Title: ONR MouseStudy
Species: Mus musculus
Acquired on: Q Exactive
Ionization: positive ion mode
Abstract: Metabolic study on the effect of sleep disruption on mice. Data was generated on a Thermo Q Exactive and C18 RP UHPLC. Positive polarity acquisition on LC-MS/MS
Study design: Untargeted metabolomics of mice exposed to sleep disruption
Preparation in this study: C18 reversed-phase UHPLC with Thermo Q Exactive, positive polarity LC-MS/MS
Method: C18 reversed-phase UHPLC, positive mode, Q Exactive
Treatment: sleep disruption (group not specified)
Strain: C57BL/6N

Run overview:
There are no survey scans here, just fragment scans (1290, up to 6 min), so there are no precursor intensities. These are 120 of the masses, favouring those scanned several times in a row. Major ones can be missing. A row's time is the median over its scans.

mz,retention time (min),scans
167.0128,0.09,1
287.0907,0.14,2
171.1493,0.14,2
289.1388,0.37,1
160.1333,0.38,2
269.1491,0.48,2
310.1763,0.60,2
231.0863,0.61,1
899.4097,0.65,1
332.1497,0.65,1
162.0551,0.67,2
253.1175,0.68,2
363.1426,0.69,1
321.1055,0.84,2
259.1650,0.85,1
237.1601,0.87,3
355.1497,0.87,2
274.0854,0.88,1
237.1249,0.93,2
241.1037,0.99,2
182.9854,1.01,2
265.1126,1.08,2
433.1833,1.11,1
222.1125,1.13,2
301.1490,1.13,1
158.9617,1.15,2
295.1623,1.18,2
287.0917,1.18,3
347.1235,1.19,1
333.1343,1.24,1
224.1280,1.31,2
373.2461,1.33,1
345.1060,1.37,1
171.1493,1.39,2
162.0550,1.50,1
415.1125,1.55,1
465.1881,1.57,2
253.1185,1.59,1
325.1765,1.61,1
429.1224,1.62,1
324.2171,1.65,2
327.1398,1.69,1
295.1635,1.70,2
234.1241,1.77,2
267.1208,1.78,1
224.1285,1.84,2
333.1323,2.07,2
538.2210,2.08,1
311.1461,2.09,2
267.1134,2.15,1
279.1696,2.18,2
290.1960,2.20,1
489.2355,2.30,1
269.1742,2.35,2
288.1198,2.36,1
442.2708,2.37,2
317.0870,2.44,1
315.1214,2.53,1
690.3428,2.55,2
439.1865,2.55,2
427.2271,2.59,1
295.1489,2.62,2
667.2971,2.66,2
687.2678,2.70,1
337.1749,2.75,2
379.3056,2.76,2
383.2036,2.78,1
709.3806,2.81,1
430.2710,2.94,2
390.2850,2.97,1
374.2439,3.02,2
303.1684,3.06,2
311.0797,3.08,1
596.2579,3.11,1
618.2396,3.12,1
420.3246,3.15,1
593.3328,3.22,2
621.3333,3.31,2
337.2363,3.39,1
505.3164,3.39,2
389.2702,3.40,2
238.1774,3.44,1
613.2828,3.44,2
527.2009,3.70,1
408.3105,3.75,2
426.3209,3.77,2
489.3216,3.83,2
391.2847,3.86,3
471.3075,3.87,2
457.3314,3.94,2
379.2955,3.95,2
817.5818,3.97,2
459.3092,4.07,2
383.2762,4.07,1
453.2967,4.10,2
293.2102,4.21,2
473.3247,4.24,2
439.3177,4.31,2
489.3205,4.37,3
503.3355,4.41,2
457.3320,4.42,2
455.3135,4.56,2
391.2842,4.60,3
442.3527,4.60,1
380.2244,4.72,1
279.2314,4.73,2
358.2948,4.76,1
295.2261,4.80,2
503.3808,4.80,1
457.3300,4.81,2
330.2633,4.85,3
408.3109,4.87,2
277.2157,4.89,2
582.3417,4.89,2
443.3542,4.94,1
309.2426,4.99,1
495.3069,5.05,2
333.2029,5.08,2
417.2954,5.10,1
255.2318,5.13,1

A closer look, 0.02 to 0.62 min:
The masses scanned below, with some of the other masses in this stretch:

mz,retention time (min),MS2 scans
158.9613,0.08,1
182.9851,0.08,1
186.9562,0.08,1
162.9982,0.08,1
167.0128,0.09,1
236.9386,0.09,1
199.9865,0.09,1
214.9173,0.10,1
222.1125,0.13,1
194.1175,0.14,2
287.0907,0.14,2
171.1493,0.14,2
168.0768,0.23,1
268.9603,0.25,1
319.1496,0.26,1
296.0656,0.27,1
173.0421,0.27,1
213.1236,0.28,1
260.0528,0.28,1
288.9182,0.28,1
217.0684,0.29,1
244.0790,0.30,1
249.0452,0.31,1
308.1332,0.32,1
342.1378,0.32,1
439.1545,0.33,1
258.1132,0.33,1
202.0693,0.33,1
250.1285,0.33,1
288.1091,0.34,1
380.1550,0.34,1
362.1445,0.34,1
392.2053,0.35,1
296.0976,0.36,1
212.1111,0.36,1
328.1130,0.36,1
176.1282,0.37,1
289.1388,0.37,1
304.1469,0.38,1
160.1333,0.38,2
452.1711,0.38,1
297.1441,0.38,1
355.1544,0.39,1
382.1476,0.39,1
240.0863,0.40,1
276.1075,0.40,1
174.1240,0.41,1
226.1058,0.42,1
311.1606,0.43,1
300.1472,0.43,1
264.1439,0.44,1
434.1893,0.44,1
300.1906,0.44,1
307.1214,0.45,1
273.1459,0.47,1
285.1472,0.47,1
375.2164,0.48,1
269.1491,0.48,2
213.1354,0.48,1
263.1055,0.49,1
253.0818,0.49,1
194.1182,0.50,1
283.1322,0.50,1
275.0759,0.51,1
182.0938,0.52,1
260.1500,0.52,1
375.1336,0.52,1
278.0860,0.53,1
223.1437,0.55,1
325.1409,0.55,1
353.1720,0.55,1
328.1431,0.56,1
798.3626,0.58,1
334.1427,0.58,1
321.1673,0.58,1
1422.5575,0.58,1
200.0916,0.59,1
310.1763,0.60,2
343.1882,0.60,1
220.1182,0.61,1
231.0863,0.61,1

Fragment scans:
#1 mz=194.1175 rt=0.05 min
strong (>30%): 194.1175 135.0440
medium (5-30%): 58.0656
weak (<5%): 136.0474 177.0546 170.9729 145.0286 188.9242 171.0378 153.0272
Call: Ion formula C11H16NO2+; adduct and structure open. A better scan would help confirm this.
Annotated peaks:
m/z 194.1175 C11H16NO2+ (precursor)
m/z 135.0440 C8H7O2+ (C3H9N lost)
m/z 58.0656 C3H8N+ (C8H8O2 lost)

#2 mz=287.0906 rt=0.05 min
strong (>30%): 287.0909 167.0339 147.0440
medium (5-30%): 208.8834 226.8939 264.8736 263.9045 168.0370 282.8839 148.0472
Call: [M+H]+ of C16H14O5, probably Sakuranetin, COc1cc(O)c2c(c1)OC(c1ccc(O)cc1)CC2=O. Likely class: Flavonoids.
Chance of each structure for C16H14O5 [M+H]+:
Sakuranetin, COc1cc(O)c2c(c1)OC(c1ccc(O)cc1)CC2=O 0.72
Poriol, Cc1c(O)cc2c(c1O)C(=O)CC(c1ccc(O)cc1)O2 0.05
COc1cc(O)cc2c1C(=O)CC(c1ccc(O)cc1)O2 0.04
not listed 0.19
Annotated peaks:
m/z 287.0909 C16H15O5+ (precursor)
m/z 167.0339 C8H7O4+ (C8H8O lost)
m/z 147.0440 C9H7O2+ (C7H8O3 lost)

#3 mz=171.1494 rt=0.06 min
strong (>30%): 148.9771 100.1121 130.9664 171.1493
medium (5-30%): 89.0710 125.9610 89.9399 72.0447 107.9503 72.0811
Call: Likely formula C9H18N2O ([M+H]+, ion C9H19N2O+). Much of the strong signal is not assigned to this ion.

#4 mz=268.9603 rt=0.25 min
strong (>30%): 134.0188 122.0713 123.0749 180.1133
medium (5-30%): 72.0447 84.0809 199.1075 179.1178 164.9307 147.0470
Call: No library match. Formula: undetermined.

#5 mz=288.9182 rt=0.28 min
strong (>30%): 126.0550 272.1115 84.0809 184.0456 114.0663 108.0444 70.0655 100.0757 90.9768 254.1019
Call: Reads as inorganic or metal-containing ion. A better scan would help confirm this.

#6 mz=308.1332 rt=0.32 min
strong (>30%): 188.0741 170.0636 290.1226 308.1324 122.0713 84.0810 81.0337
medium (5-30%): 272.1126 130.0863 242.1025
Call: Likely formula C12H21NO8 ([M+H]+, ion C12H22NO8+). A better scan would help confirm this.
Annotated peaks:
m/z 308.1324 C12H22NO8+ (precursor)
m/z 290.1226 C12H20NO7+ (H2O lost)
m/z 272.1126 C12H18NO6+ (2 H2O lost)
m/z 242.1025 C11H16NO5+
m/z 130.0863 C6H12NO2+ (C6H10O6 lost)
m/z 84.0810 C5H10N+
m/z 81.0337 C5H5O+

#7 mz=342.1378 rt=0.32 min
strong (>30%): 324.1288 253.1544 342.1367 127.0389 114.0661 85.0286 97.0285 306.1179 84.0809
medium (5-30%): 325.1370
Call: Likely formula C12H23NO10 ([M+H]+, ion C12H24NO10+). A better scan would help confirm this.
Annotated peaks:
m/z 342.1367 C12H24NO10+ (precursor)
m/z 324.1288 C12H22NO9+ (H2O lost)
m/z 306.1179 C12H20NO8+ (2 H2O lost)
m/z 127.0389 C6H7O3+
m/z 97.0285 C5H5O2+
m/z 85.0286 C4H5O2+
m/z 84.0809 C5H10N+

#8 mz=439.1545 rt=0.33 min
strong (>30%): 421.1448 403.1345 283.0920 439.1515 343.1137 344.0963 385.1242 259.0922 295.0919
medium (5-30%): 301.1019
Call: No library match. Formula candidates: C20H27N2O7S+, score 0.12. Precursor loses H2O to 421.1448, 2 H2O to 403.1345, 3 H2O to 385.1242, C6H12O6 to 259.0922.

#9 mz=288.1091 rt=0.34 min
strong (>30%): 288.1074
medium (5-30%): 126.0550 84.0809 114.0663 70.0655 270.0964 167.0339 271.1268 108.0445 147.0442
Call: Best ion formula, uncertain: C12H18NO7+.
Annotated peaks:
m/z 288.1074 C12H18NO7+ (precursor)
m/z 270.0964 C12H16NO6+ (H2O lost)
m/z 167.0339 C8H7O4+ (C4H11NO3 lost)
m/z 147.0442 C9H7O2+
m/z 126.0550 C6H8NO2+ (C6H10O5 lost)
m/z 108.0445 C6H6NO+ (C6H12O6 lost)
m/z 84.0809 C5H10N+
m/z 70.0655 C4H8N+

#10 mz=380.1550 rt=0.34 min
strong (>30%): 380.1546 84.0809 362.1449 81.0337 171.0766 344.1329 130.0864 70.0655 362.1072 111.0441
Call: Best ion formula, uncertain: C15H26NO10+. This ion alone may not settle the call.
Annotated peaks:
m/z 380.1546 C15H26NO10+ (precursor)
m/z 362.1449 C15H24NO9+ (H2O lost)
m/z 344.1329 C15H22NO8+ (2 H2O lost)
m/z 130.0864 C6H12NO2+
m/z 111.0441 C6H7O2+
m/z 84.0809 C5H10N+
m/z 81.0337 C5H5O+
m/z 70.0655 C4H8N+

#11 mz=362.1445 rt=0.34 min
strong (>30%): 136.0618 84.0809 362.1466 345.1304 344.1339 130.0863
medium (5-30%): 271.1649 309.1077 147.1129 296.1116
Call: Best ion formula, uncertain: C15H24NO9+. This ion alone may not settle the call.

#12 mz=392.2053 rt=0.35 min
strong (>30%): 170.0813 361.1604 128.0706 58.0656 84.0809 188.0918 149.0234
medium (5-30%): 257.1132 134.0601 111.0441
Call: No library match. Formula: undetermined. Small ions: 84.0809 C5H10N+, 58.0656 C3H8N+.

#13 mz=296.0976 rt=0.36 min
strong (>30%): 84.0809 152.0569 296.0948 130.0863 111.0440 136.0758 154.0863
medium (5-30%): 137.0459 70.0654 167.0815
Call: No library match. Formula candidates: C11H22NO4S2+, score 0.17. Small ions: 84.0809 C5H10N+, 70.0654 C4H8N+.

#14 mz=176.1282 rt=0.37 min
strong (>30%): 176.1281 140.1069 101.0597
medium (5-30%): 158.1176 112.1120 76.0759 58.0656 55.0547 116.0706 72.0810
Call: Tentatively 5-(2-hydroxypropylamino)pentanoic acid, CC(O)CNCCCCC(=O)O (C8H17NO3, [M+H]+).
Chance of each structure for C8H17NO3 [M+H]+:
5-(2-hydroxypropylamino)pentanoic acid, CC(O)CNCCCCC(=O)O 0.60
5-(3-hydroxypropylamino)pentanoic acid, O=C(O)CCCCNCCCO 0.09
not listed 0.31
Annotated peaks:
m/z 176.1281 C8H18NO3+ (precursor)
m/z 158.1176 C8H16NO2+ (H2O lost)
m/z 140.1069 C8H14NO+ (2 H2O lost)
m/z 116.0706 C5H10NO2+ (C3H8O lost)
m/z 112.1120 C7H14N+ (CH2O2 + H2O lost)
m/z 101.0597 C5H9O2+ (C3H9NO lost)
m/z 76.0759 C3H10NO+ (C5H8O2 lost)
m/z 72.0810 C4H10N+ (C4H8O3 lost)
m/z 58.0656 C3H8N+ (C5H10O3 lost)
m/z 55.0547 C4H7+ (C4H11NO3 lost)

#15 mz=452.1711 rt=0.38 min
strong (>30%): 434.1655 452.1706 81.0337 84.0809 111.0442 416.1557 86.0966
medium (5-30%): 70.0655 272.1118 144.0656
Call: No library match. Formula: undetermined. Small ions: 144.0656 C6H10NO3+, 86.0966 C5H12N+, 84.0809 C5H10N+, 70.0655 C4H8N+.

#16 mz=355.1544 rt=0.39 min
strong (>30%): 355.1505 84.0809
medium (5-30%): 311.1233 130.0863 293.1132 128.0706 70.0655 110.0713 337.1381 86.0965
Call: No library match. Formula: undetermined. Small ions: 86.0965 C5H12N+, 84.0809 C5H10N+, 70.0655 C4H8N+.

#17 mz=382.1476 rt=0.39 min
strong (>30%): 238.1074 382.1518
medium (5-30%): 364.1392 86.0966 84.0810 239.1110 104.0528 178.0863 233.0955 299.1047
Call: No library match. Formula: undetermined. Small ions: 86.0966 C5H12N+, 84.0810 C5H10N+.

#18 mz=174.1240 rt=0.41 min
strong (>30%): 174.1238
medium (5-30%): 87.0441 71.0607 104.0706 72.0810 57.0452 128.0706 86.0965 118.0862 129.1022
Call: Likely formula C7H15N3O2 ([M+H]+, ion C7H16N3O2+). Likely class: Carboxylic acids and derivatives.
Chance of each structure for C7H15N3O2 [M+H]+:
CN=C(N)NC(C(=O)O)C(C)C (in silico) 0.05
CN=C(NC)NCCCC(=O)O (in silico) 0.04
NIO, CC(=N)NCCCC(N)C(=O)O 0.04
not listed 0.87
Annotated peaks:
m/z 174.1238 C7H16N3O2+ (precursor)
m/z 129.1022 C6H13N2O+ (CH3NO lost)
m/z 128.0706 C6H10NO2+ (CH6N2 lost)
m/z 118.0862 C5H12NO2+ (C2H4N2 lost)
m/z 104.0706 C4H10NO2+ (C3H6N2 lost)
m/z 87.0441 C4H7O2+ (C3H9N3 lost)
m/z 86.0965 C5H12N+ (C2H4N2O2 lost)
m/z 72.0810 C4H10N+ (C3H6N2O2 lost)
m/z 71.0607 C3H7N2+ (C4H9NO2 lost)
m/z 57.0452 C2H5N2+ (C5H11NO2 lost)

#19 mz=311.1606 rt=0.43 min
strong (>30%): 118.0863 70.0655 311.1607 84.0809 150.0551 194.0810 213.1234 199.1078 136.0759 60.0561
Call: Best ion formula, uncertain: C15H23N2O5+. The call may need more than this one scan.
Annotated peaks:
m/z 311.1607 C15H23N2O5+ (precursor)
m/z 213.1234 C10H17N2O3+ (C5H6O2 lost)
m/z 199.1078 C9H15N2O3+ (C6H8O2 lost)
m/z 194.0810 C10H12NO3+ (C5H11NO2 lost)
m/z 150.0551 C8H8NO2+ (C7H15NO3 lost)
m/z 136.0759 C8H10NO+ (C7H13NO4 lost)
m/z 118.0863 C5H12NO2+ (C10H11NO3 lost)
m/z 84.0809 C5H10N+
m/z 70.0655 C4H8N+

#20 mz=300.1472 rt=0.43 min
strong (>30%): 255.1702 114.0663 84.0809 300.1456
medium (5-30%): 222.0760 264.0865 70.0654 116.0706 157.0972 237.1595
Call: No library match. Formula: undetermined. Small ions: 116.0706 C5H10NO2+, 84.0809 C5H10N+, 70.0654 C4H8N+.

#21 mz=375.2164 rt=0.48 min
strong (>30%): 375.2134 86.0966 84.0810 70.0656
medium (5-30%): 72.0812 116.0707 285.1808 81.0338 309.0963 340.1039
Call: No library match. Formula: undetermined. Small ions: 116.0707 C5H10NO2+, 86.0966 C5H12N+, 84.0810 C5H10N+, 81.0338 C5H5O+, 72.0812 C4H10N+, 70.0656 C4H8N+.

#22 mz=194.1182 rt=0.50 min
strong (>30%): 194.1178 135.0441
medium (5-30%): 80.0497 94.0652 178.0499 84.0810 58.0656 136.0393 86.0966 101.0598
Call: Likely formula C11H15NO2 ([M+H]+, ion C11H16NO2+).
Annotated peaks:
m/z 194.1178 C11H16NO2+ (precursor)
m/z 136.0393 C7H6NO2+ (C4H10 lost)
m/z 135.0441 C8H7O2+ (C3H9N lost)
m/z 101.0598 C5H9O2+ (C6H7N lost)
m/z 94.0652 C6H8N+ (C5H8O2 lost)
m/z 86.0966 C5H12N+ (C6H4O2 lost)
m/z 84.0810 C5H10N+ (C6H6O2 lost)
m/z 80.0497 C5H6N+ (C6H10O2 lost)
m/z 58.0656 C3H8N+ (C8H8O2 lost)

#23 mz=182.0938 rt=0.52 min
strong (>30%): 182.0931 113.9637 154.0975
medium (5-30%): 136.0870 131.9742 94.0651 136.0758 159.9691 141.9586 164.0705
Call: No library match. Formula: undetermined. Small ions: 94.0651 C6H8N+.

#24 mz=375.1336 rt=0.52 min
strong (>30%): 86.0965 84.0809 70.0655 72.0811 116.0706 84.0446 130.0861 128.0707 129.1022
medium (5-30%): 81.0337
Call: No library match. Formula candidates: C22H19N2O4+, score 0.36. Small ions: 116.0706 C5H10NO2+, 86.0965 C5H12N+, 84.0809 C5H10N+, 84.0446 C4H6NO+, 72.0811 C4H10N+, 70.0655 C4H8N+.

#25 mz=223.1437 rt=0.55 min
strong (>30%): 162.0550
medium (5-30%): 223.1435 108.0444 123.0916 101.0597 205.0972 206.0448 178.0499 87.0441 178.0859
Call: Best ion formula, uncertain: C12H19N2O2+. A better scan would help confirm this. Much of the strong signal is not assigned to this ion.

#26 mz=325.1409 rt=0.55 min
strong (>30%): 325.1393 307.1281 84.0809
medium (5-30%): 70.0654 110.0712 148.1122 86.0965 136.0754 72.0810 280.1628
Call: Best ion formula, uncertain: C15H21N2O6+. A better scan would help confirm this.
Annotated peaks:
m/z 325.1393 C15H21N2O6+ (precursor)
m/z 307.1281 C15H19N2O5+ (H2O lost)
m/z 148.1122 C10H14N+ (C5H7NO6 lost)
m/z 136.0754 C8H10NO+ (C7H11NO5 lost)
m/z 86.0965 C5H12N+
m/z 84.0809 C5H10N+
m/z 72.0810 C4H10N+
m/z 70.0654 C4H8N+

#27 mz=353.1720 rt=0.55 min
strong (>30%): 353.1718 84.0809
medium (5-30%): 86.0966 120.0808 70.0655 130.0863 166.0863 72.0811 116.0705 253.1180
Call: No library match. Formula candidates: C17H25N2O6+, score 0.09. Small ions: 120.0808 C8H10N+, 116.0705 C5H10NO2+, 86.0966 C5H12N+, 84.0809 C5H10N+, 72.0811 C4H10N+, 70.0655 C4H8N+.

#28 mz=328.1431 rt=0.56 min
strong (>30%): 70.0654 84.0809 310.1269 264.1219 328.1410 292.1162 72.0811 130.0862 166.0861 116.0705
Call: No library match. Formula: undetermined. Small ions: 116.0705 C5H10NO2+, 84.0809 C5H10N+, 72.0811 C4H10N+, 70.0654 C4H8N+.

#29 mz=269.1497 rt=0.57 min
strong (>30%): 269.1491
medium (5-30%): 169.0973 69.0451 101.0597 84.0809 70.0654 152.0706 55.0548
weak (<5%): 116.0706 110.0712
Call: Best ion formula, uncertain: C13H21N2O4+. The call may need more than this one scan.
Annotated peaks:
m/z 269.1491 C13H21N2O4+ (precursor)
m/z 169.0973 C8H13N2O2+ (C5H8O2 lost)
m/z 152.0706 C8H10NO2+ (C5H11NO2 lost)
m/z 116.0706 C5H10NO2+ (C8H11NO2 lost)
m/z 101.0597 C5H9O2+ (C8H12N2O2 lost)
m/z 84.0809 C5H10N+ (C8H11NO4 lost)
m/z 70.0654 C4H8N+ (C9H13NO4 lost)
m/z 69.0451 C3H5N2+
m/z 55.0548 C4H7+

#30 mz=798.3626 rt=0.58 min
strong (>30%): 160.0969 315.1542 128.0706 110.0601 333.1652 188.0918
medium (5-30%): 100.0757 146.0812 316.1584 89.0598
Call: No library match. Formula: undetermined. Small ions: 146.0812 C6H12NO3+, 89.0598 C4H9O2+.

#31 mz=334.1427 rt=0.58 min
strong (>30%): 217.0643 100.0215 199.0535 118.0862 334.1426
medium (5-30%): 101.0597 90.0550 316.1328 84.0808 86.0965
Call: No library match. Formula candidates: C13H24N3O5S+, score 0.47. Precursor loses H2O to 316.1328. Small ions: 118.0862 C5H12NO2+, 90.0550 C3H8NO2+, 86.0965 C5H12N+, 84.0808 C5H10N+.

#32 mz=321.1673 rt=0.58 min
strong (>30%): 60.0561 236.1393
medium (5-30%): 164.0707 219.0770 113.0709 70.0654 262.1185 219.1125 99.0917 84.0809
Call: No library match. Formula candidates: C14H21N6O3+, score 0.13. Small ions: 113.0709 C5H9N2O+, 99.0917 C5H11N2+, 84.0809 C5H10N+, 70.0654 C4H8N+.

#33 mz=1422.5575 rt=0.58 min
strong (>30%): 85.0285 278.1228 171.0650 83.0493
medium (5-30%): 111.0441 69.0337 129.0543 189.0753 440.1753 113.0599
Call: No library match. Formula: undetermined. Small ions: 85.0285 C4H5O2+.

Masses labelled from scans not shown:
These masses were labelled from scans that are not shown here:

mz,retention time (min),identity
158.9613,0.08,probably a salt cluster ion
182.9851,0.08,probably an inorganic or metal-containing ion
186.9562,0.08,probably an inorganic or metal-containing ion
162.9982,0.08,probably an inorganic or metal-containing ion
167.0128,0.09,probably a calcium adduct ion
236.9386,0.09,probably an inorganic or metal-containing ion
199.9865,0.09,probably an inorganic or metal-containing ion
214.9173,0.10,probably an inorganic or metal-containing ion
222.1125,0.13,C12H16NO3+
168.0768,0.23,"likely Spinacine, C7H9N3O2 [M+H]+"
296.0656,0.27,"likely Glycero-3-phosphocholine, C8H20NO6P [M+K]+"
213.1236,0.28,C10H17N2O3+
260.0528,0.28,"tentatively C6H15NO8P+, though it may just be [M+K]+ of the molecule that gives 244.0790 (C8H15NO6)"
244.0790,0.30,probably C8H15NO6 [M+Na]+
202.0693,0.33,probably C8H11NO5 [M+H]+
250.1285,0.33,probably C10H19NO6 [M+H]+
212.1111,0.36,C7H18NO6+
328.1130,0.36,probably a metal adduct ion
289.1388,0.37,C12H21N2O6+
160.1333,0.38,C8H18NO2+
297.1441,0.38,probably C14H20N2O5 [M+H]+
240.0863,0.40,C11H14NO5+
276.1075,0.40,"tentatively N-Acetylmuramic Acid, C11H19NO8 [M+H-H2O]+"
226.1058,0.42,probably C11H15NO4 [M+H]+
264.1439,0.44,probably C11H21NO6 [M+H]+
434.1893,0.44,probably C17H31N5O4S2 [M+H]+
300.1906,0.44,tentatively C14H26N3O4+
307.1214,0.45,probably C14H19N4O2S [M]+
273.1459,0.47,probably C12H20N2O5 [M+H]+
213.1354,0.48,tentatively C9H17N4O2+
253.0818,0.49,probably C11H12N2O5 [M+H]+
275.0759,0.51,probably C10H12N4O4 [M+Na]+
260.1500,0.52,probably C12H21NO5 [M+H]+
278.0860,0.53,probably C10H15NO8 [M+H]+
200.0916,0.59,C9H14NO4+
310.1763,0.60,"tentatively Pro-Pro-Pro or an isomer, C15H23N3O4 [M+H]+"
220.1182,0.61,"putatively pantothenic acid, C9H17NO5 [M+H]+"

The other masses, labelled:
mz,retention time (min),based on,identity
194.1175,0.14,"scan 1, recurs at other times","probably C11H16NO2+ (perhaps background, or a peak's tail)"
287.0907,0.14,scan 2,"likely Sakuranetin, C16H14O5 [M+H]+"
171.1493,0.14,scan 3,probably C9H18N2O [M+H]+ (the spectrum may be mixed)
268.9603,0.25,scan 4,unknown
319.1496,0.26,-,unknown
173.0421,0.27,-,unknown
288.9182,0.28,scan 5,probably an inorganic or metal-containing ion
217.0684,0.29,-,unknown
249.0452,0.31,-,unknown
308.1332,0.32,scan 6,probably C12H21NO8 [M+H]+
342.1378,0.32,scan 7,probably C12H23NO10 [M+H]+
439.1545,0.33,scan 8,unknown
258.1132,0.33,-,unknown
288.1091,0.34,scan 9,tentatively C12H18NO7+
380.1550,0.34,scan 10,tentatively C15H26NO10+
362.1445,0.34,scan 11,tentatively C15H24NO9+
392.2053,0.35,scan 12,unknown
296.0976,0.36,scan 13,unknown
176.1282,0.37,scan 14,"tentatively 5-(2-hydroxypropylamino)pentanoic acid, C8H17NO3 [M+H]+"
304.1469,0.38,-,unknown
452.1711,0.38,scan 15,unknown
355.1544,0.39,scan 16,unknown
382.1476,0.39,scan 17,unknown
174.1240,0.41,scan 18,probably C7H15N3O2 [M+H]+
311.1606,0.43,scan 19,tentatively C15H23N2O5+
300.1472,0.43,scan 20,unknown
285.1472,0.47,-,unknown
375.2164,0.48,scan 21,unknown
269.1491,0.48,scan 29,tentatively C13H21N2O4+
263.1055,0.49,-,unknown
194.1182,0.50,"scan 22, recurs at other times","probably C11H15NO2 [M+H]+ (perhaps background, or a peak's tail)"
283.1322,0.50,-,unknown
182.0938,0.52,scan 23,unknown
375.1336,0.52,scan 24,unknown
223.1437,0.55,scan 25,tentatively C12H19N2O2+ (the spectrum may be mixed)
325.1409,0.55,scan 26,tentatively C15H21N2O6+
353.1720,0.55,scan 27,unknown
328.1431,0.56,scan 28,unknown
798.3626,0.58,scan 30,unknown
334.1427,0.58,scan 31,unknown
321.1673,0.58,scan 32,unknown
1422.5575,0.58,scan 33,unknown
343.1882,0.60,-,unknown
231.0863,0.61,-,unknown